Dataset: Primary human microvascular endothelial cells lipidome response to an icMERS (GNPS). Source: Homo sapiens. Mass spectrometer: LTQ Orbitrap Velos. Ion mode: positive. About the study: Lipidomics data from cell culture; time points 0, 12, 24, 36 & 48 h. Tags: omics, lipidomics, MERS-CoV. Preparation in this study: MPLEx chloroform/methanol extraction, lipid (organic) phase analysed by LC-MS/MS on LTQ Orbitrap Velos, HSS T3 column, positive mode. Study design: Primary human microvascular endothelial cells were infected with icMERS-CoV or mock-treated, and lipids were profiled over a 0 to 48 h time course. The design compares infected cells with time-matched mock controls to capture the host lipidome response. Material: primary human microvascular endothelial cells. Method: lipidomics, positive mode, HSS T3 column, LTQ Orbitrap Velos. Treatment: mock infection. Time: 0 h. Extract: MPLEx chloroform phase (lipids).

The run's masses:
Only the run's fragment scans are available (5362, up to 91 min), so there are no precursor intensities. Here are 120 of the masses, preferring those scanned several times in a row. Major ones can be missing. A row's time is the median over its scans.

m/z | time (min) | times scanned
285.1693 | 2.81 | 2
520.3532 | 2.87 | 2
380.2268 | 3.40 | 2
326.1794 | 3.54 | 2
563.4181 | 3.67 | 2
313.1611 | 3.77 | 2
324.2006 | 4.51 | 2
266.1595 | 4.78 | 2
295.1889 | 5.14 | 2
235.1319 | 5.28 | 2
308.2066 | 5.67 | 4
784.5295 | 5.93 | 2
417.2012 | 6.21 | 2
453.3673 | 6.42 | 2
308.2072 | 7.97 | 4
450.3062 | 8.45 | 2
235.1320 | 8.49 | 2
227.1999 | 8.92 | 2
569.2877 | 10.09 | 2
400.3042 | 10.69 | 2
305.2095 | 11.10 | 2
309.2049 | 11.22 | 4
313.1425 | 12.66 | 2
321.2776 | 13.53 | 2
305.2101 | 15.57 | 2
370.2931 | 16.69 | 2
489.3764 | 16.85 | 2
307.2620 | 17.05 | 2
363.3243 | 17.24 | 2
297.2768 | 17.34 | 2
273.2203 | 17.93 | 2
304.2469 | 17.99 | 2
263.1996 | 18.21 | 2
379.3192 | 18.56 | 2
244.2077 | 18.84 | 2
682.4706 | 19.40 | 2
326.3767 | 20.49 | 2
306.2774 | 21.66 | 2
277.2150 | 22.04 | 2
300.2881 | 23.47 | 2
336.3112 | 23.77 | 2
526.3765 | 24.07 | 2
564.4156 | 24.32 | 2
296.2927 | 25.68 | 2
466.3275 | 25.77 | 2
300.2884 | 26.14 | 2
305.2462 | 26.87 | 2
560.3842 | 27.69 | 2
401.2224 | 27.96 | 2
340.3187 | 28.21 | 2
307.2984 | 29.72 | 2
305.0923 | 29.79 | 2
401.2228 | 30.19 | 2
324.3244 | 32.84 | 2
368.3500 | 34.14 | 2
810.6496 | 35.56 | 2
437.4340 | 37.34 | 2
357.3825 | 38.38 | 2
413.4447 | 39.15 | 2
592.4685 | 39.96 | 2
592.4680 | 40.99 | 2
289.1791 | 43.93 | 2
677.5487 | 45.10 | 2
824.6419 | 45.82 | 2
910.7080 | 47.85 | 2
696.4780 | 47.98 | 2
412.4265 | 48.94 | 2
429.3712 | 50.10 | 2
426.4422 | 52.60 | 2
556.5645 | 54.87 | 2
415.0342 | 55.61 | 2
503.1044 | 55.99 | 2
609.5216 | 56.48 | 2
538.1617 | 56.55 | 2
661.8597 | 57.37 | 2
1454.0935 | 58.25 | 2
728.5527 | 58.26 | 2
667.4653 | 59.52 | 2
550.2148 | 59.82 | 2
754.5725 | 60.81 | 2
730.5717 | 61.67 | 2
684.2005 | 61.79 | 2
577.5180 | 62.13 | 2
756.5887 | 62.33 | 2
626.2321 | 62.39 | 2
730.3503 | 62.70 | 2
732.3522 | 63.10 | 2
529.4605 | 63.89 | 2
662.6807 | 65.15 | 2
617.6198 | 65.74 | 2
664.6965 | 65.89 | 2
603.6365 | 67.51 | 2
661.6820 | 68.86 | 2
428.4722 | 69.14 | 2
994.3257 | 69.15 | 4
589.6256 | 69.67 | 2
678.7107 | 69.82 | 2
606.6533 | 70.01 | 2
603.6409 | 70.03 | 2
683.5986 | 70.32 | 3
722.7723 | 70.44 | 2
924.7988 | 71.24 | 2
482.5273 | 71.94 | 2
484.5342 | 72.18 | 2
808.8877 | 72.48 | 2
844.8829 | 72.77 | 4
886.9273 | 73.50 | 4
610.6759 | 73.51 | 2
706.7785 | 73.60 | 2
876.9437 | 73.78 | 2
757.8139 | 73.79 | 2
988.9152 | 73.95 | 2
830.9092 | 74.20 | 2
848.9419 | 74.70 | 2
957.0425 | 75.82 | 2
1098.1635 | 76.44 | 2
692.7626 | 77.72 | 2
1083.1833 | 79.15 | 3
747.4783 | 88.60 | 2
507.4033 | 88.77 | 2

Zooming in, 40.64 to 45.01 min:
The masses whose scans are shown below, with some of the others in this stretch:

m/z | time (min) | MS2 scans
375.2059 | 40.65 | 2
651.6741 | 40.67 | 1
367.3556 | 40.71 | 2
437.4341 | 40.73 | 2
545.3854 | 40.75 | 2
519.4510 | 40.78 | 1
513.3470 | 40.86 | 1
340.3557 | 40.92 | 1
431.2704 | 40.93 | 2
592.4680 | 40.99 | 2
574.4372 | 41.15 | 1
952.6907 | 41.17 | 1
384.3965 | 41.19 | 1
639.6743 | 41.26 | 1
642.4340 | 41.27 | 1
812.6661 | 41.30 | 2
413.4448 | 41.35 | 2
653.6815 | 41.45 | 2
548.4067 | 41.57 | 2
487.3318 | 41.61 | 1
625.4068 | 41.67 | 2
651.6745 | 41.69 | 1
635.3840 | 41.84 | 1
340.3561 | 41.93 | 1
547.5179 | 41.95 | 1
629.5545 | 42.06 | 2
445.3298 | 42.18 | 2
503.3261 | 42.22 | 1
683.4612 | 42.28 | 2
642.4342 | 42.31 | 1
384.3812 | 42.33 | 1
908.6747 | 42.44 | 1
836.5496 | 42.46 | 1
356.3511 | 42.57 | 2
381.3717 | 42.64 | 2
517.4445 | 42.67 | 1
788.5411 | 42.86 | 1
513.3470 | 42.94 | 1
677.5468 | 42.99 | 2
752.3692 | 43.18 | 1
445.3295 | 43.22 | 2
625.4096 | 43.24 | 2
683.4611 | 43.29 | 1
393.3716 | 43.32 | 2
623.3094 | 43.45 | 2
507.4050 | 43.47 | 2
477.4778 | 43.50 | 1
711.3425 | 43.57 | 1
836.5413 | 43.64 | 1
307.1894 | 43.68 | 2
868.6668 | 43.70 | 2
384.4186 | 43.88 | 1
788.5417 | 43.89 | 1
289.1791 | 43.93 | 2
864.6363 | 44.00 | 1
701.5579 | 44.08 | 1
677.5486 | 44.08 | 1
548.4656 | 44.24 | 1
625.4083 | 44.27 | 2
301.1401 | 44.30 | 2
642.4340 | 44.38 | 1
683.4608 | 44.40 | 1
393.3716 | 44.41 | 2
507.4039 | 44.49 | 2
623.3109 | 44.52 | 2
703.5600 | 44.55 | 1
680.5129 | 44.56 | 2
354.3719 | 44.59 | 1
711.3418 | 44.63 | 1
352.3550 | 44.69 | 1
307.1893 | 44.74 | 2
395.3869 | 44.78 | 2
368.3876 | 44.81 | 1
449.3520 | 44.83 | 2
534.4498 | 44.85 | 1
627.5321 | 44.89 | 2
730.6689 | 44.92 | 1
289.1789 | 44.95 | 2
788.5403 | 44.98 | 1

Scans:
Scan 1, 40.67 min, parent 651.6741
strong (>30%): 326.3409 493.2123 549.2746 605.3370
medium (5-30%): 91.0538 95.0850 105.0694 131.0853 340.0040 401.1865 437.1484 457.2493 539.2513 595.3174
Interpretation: Possibly a dimer of the ion at 326.3409. Fragments with one fitting formula: 131.0853 C10H11+, 105.0694 C8H9+, 95.0850 C7H11+, 91.0538 C7H7+. Often a marker: 91.0538 (benzyl or tropylium); isomers are possible.

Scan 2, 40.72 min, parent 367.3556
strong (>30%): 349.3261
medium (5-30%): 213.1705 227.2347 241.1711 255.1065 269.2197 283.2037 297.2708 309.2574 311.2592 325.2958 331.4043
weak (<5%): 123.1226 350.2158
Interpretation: Tentative composition C24H47O2+. Some main peaks are unassigned, so the spectrum may be mixed.

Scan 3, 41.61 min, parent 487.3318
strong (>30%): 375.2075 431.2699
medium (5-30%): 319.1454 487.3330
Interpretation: C30H48O3P+; most likely C30H47O3P as [M+H]+. No structure assigned. Class: Benzene and substituted derivatives.
Assigned peaks: 487.3330 precursor; 431.2699 C26H40O3P+ loss of C4H8; 375.2075 C22H32O3P+; 319.1454 C18H24O3P+

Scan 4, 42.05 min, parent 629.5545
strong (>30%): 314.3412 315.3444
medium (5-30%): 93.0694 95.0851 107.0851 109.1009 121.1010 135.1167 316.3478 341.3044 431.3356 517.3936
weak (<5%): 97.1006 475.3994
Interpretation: Fragments with one fitting formula: 135.1167 C10H15+, 121.1010 C9H13+, 109.1009 C8H13+, 107.0851 C8H11+, 95.0851 C7H11+, 93.0694 C7H9+.

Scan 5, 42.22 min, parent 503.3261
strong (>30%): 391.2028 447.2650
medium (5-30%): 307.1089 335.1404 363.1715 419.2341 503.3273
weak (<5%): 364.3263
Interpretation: C30H48O4P+; most likely C30H47O4P as [M+H]+. No structure assigned.
Assigned peaks: 503.3273 precursor; 447.2650 C26H40O4P+ loss of C4H8; 419.2341 C24H36O4P+ loss of C6H12; 391.2028 C22H32O4P+; 363.1715 C20H28O4P+; 335.1404 C18H24O4P+; 307.1089 C16H20O4P+

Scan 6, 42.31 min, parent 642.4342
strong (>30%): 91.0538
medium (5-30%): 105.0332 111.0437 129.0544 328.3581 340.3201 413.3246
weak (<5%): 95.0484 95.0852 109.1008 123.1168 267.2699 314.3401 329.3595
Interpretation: C38H60NO7+; most likely C38H56O7 as [M+NH4]+. No structure assigned.
Structure candidates for C38H56O7 [M+NH4]+, most likely first: CCCCCCCCCCCCCCCCCC(=O)OCC(O)C1OC(c2ccccc2)OC2COC(c3ccccc3)OC21, p=12%; CC(C)CCCCCCCCCCCCCCC(=O)OCC(O)C1OC(c2ccccc2)OC2COC(c3ccccc3)OC21, p=4%; not listed, p=84%
Assigned peaks: 413.3246 C24H45O5+; 340.3201 C21H42NO2+; 328.3581 C21H46NO+; 129.0544 C6H9O3+; 111.0437 C6H7O2+; 109.1008 C8H13+; 105.0332 C7H5O+; 95.0852 C7H11+; 91.0538 C7H7+

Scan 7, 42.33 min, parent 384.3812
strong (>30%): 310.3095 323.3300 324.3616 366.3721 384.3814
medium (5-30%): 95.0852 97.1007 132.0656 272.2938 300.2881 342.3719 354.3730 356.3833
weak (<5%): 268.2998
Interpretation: C24H50NO2+; most likely C24H49NO2 as [M+H]+. No structure assigned.
Assigned peaks: 384.3814 precursor; 366.3721 C24H48NO+ loss of H2O; 354.3730 C23H48NO+ loss of CH2O; 342.3719 C22H48NO+ loss of C2H2O; 324.3616 C22H46N+ loss of C2H4O2; 323.3300 C22H43O+ loss of C2H7NO; 310.3095 C20H40NO+ loss of C4H10O; 300.2881 C18H38NO2+ loss of C6H12; 272.2938 C17H38NO+; 268.2998 C18H38N+; 97.1007 C7H13+; 95.0852 C7H11+

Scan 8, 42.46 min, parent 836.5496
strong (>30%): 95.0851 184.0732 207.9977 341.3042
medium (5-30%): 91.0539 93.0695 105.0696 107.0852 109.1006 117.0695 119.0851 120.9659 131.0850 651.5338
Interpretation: Fragments with one fitting formula: 131.0850 C10H11+, 119.0851 C9H11+, 117.0695 C9H9+, 109.1006 C8H13+, 107.0852 C8H11+, 105.0696 C8H9+, 95.0851 C7H11+, 93.0695 C7H9+, 91.0539 C7H7+. Often a marker: 91.0539 (benzyl or tropylium); isomers are possible.

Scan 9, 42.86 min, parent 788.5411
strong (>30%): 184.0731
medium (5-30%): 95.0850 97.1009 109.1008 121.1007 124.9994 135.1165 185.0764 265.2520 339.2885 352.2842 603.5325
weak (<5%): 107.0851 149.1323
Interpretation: C42H79NO10P+; most likely C42H78NO10P as [M+H]+. No structure assigned. Class: Glycerophospholipids.
Assigned peaks: 603.5325 C39H71O4+; 352.2842 C21H38NO3+; 339.2885 C21H39O3+; 265.2520 C18H33O+; 184.0731 C5H15NO4P+; 149.1323 C11H17+; 135.1165 C10H15+; 124.9994 C2H6O4P+; 121.1007 C9H13+; 109.1008 C8H13+; 107.0851 C8H11+; 97.1009 C7H13+; 95.0850 C7H11+

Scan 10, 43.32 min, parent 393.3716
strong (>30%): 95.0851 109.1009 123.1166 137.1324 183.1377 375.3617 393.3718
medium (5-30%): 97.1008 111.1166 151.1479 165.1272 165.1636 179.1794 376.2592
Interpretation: Tentative composition C26H49O2+.
Assigned peaks: 393.3718 precursor; 375.3617 C26H47O+ loss of H2O; 183.1377 C11H19O2+; 179.1794 C13H23+; 165.1636 C12H21+; 165.1272 C11H17O+; 151.1479 C11H19+; 137.1324 C10H17+; 123.1166 C9H15+; 111.1166 C8H15+; 109.1009 C8H13+; 97.1008 C7H13+; 95.0851 C7H11+

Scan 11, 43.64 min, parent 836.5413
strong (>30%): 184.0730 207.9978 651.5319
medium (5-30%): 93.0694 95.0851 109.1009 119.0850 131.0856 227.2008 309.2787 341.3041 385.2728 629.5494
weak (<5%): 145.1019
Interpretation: [M+H]+ of PS 40:6, C46H78NO10P (rule-based lipid annotation). Sum composition; the individual chains are not resolved.
Assigned peaks: 629.5494 C41H73O4+; 385.2728 C25H37O3+; 341.3041 C21H41O3+; 309.2787 C20H37O2+; 227.2008 C14H27O2+; 131.0856 C10H11+; 119.0850 C9H11+; 109.1009 C8H13+; 95.0851 C7H11+; 93.0694 C7H9+

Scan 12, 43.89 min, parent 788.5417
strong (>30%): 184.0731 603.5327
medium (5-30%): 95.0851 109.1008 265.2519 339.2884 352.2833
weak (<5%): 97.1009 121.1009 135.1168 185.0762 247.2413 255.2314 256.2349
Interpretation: [M+H]+ of PS 36:2, C42H78NO10P (rule-based lipid annotation).
Assigned peaks: 603.5327 C39H71O4+; 352.2833 C21H38NO3+; 339.2884 C21H39O3+; 265.2519 C18H33O+; 135.1168 C10H15+; 121.1009 C9H13+; 109.1008 C8H13+; 95.0851 C7H11+

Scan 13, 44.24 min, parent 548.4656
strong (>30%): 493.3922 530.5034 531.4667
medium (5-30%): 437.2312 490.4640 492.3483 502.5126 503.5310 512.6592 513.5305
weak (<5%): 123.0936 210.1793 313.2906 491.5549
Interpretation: Tentative composition C34H62NO4+. This scan alone may not settle the call. Some main peaks are unassigned, so the spectrum may be mixed.

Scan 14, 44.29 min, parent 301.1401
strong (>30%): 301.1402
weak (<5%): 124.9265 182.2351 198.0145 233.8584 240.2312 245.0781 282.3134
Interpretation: Tentative composition C16H22NaO4+. This scan alone may not settle the call.

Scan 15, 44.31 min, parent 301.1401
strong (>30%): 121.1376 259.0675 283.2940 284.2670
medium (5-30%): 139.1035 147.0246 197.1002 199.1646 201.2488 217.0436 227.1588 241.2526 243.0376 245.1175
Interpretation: Ion formula C16H22NaO4+; adduct and structure open. This scan alone may not settle the call. Some main peaks are unassigned, so the spectrum may be mixed.

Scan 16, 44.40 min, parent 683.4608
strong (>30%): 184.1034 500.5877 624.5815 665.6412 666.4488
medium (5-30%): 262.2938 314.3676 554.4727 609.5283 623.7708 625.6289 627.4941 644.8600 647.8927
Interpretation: Ion formula C40H63N2O7+; adduct and structure open. This ion alone may not settle the call. Some main peaks are unassigned, so the spectrum may be mixed.

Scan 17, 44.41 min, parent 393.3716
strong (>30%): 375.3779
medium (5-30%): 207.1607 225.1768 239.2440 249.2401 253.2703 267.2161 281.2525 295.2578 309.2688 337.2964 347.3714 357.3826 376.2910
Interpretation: Tentative composition C26H49O2+. This scan alone may not settle the call. Some main peaks are unassigned, so the spectrum may be mixed.

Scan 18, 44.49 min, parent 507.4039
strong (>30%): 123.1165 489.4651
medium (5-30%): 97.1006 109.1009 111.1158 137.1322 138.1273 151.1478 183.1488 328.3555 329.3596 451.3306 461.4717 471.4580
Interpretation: Fragments with one fitting formula: 151.1478 C11H19+, 138.1273 C9H16N+, 137.1322 C10H17+, 123.1165 C9H15+, 111.1158 C8H15+, 109.1009 C8H13+, 97.1006 C7H13+.

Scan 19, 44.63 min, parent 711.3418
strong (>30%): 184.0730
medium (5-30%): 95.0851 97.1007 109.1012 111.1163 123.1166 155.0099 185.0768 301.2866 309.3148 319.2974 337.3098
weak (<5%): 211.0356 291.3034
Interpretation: Fragments with one fitting formula: 123.1166 C9H15+, 111.1163 C8H15+, 109.1012 C8H13+, 97.1007 C7H13+, 95.0851 C7H11+.

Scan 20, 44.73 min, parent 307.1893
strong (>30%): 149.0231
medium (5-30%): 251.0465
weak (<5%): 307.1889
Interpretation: C18H27O4+; most likely C18H26O4 as [M+H]+. No structure assigned. Class: Benzene and substituted derivatives.
Assigned peaks: 307.1889 precursor; 149.0231 C8H5O3+

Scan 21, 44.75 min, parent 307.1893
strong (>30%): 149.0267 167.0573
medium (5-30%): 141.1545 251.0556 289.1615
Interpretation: Tentative composition C18H27O4+. Some main peaks are unassigned, so the spectrum may be mixed.

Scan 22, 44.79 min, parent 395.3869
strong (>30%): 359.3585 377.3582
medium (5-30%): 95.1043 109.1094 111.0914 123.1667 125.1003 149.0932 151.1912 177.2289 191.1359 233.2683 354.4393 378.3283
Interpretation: Ion formula C26H51O2+; adduct and structure open. This scan alone may not settle the call. Some main peaks are unassigned, so the spectrum may be mixed.

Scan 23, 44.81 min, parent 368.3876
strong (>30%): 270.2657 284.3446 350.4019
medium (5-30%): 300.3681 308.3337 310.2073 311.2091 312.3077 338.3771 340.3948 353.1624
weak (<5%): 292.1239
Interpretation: Tentative composition C24H50NO+.

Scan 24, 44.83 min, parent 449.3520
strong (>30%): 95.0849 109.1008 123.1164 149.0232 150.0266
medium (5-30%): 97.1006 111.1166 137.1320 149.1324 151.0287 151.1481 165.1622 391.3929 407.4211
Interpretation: Fragments with one fitting formula: 151.1481 C11H19+, 149.1324 C11H17+, 137.1320 C10H17+, 123.1164 C9H15+, 111.1166 C8H15+, 109.1008 C8H13+, 97.1006 C7H13+, 95.0849 C7H11+.

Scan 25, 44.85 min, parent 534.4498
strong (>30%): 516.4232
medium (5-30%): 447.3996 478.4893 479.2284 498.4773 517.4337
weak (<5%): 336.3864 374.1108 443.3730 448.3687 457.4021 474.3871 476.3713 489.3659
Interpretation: Tentative composition C33H60NO4+. Some main peaks are unassigned, so the spectrum may be mixed.

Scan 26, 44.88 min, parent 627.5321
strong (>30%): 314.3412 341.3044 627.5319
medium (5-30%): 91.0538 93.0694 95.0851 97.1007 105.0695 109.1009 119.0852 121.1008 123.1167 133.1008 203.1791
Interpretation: Tentative composition C41H71O4+.
Assigned peaks: 627.5319 precursor; 341.3044 C21H41O3+; 203.1791 C15H23+; 133.1008 C10H13+; 123.1167 C9H15+; 121.1008 C9H13+; 119.0852 C9H11+; 109.1009 C8H13+; 105.0695 C8H9+; 97.1007 C7H13+; 95.0851 C7H11+; 93.0694 C7H9+; 91.0538 C7H7+

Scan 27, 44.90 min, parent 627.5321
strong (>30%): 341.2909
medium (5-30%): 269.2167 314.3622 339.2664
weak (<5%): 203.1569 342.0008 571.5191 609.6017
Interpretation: Tentative composition C41H71O4+. This scan alone may not settle the call. Some main peaks are unassigned, so the spectrum may be mixed.

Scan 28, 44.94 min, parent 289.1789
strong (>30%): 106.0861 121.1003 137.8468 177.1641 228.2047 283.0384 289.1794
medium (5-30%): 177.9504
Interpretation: Tentative composition C18H25O3+. This scan alone may not settle the call.

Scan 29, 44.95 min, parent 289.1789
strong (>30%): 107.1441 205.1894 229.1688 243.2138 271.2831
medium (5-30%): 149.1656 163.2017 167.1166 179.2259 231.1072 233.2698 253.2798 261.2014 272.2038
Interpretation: Tentative composition C18H25O3+. This scan alone may not settle the call. Some main peaks are unassigned, so the spectrum may be mixed.

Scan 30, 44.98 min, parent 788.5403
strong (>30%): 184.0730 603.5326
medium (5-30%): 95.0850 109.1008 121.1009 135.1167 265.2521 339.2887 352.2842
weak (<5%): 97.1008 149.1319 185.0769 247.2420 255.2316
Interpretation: [M+H]+ of PS 36:2, C42H78NO10P (rule-based lipid annotation).
Assigned peaks: 603.5326 C39H71O4+; 352.2842 C21H38NO3+; 339.2887 C21H39O3+; 265.2521 C18H33O+; 247.2420 C18H31+; 135.1167 C10H15+; 121.1009 C9H13+; 109.1008 C8H13+; 97.1008 C7H13+; 95.0850 C7H11+

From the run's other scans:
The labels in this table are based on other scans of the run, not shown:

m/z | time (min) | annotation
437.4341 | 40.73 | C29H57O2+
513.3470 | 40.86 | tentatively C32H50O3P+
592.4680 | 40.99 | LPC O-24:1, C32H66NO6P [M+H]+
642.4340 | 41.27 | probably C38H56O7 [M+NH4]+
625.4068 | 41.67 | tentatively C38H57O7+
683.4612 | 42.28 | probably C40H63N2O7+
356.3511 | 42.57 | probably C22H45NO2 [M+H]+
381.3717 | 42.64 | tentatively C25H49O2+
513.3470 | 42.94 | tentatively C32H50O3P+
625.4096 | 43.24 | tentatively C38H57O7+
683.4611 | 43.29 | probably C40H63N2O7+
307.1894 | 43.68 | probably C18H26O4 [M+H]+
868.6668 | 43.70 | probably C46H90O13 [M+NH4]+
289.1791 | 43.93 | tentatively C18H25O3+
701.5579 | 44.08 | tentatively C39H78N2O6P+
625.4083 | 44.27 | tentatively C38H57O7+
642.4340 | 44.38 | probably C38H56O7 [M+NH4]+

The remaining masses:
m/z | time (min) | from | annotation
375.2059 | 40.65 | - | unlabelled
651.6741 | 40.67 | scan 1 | unlabelled
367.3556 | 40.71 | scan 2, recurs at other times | tentatively C24H47O2+ (the spectrum may be mixed) (perhaps background, or a peak's tail)
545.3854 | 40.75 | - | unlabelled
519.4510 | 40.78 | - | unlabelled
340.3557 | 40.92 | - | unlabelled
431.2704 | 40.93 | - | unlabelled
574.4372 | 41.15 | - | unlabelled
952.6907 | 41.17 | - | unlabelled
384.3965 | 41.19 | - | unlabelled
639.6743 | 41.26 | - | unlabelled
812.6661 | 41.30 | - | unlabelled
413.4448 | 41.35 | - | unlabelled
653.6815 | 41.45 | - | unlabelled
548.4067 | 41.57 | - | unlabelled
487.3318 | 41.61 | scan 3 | probably C30H47O3P [M+H]+
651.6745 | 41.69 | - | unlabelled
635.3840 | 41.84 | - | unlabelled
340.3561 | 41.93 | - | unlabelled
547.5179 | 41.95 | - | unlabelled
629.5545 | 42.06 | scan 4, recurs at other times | unlabelled (perhaps background, or a peak's tail)
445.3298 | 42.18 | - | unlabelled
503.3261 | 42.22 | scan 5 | probably C30H47O4P [M+H]+
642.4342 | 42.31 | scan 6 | probably C38H56O7 [M+NH4]+
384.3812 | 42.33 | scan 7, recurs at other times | probably C24H49NO2 [M+H]+ (perhaps background, or a peak's tail)
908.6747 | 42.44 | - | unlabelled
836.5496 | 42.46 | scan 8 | unlabelled
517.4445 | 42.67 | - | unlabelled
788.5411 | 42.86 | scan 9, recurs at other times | probably C42H78NO10P [M+H]+ (perhaps background, or a peak's tail)
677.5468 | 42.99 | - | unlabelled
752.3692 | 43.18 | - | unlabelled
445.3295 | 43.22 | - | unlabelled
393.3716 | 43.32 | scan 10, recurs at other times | tentatively C26H49O2+ (perhaps background, or a peak's tail)
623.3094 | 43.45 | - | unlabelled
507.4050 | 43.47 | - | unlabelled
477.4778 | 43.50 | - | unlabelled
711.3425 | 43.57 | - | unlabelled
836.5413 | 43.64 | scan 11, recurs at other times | PS 40:6, C46H78NO10P [M+H]+ (perhaps background, or a peak's tail)
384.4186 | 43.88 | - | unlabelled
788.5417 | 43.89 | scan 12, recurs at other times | PS 36:2, C42H78NO10P [M+H]+ (perhaps background, or a peak's tail)
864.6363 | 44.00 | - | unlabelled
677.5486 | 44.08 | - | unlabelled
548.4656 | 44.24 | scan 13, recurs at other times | tentatively C34H62NO4+ (the spectrum may be mixed) (perhaps background, or a peak's tail)
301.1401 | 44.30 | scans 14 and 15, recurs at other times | tentatively C16H22NaO4+ (perhaps background, or a peak's tail)
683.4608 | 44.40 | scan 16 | probably C40H63N2O7+ (the spectrum may be mixed)
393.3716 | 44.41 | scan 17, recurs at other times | tentatively C26H49O2+ (the spectrum may be mixed) (perhaps background, or a peak's tail)
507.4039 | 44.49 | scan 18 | unlabelled
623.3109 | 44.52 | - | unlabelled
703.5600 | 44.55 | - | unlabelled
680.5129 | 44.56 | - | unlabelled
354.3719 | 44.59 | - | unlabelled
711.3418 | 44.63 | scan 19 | unlabelled
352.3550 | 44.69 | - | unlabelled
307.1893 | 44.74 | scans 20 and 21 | probably C18H26O4 [M+H]+
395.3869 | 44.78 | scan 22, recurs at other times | probably C26H51O2+ (the spectrum may be mixed) (perhaps background, or a peak's tail)
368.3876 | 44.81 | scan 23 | tentatively C24H50NO+
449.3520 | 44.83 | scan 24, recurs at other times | unlabelled (perhaps background, or a peak's tail)
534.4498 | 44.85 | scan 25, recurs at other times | tentatively C33H60NO4+ (the spectrum may be mixed) (perhaps background, or a peak's tail)
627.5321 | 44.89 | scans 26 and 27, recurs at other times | tentatively C41H71O4+ (perhaps background, or a peak's tail)
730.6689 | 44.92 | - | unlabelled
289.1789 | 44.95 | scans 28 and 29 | tentatively C18H25O3+
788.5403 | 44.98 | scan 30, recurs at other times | PS 36:2, C42H78NO10P [M+H]+ (perhaps background, or a peak's tail)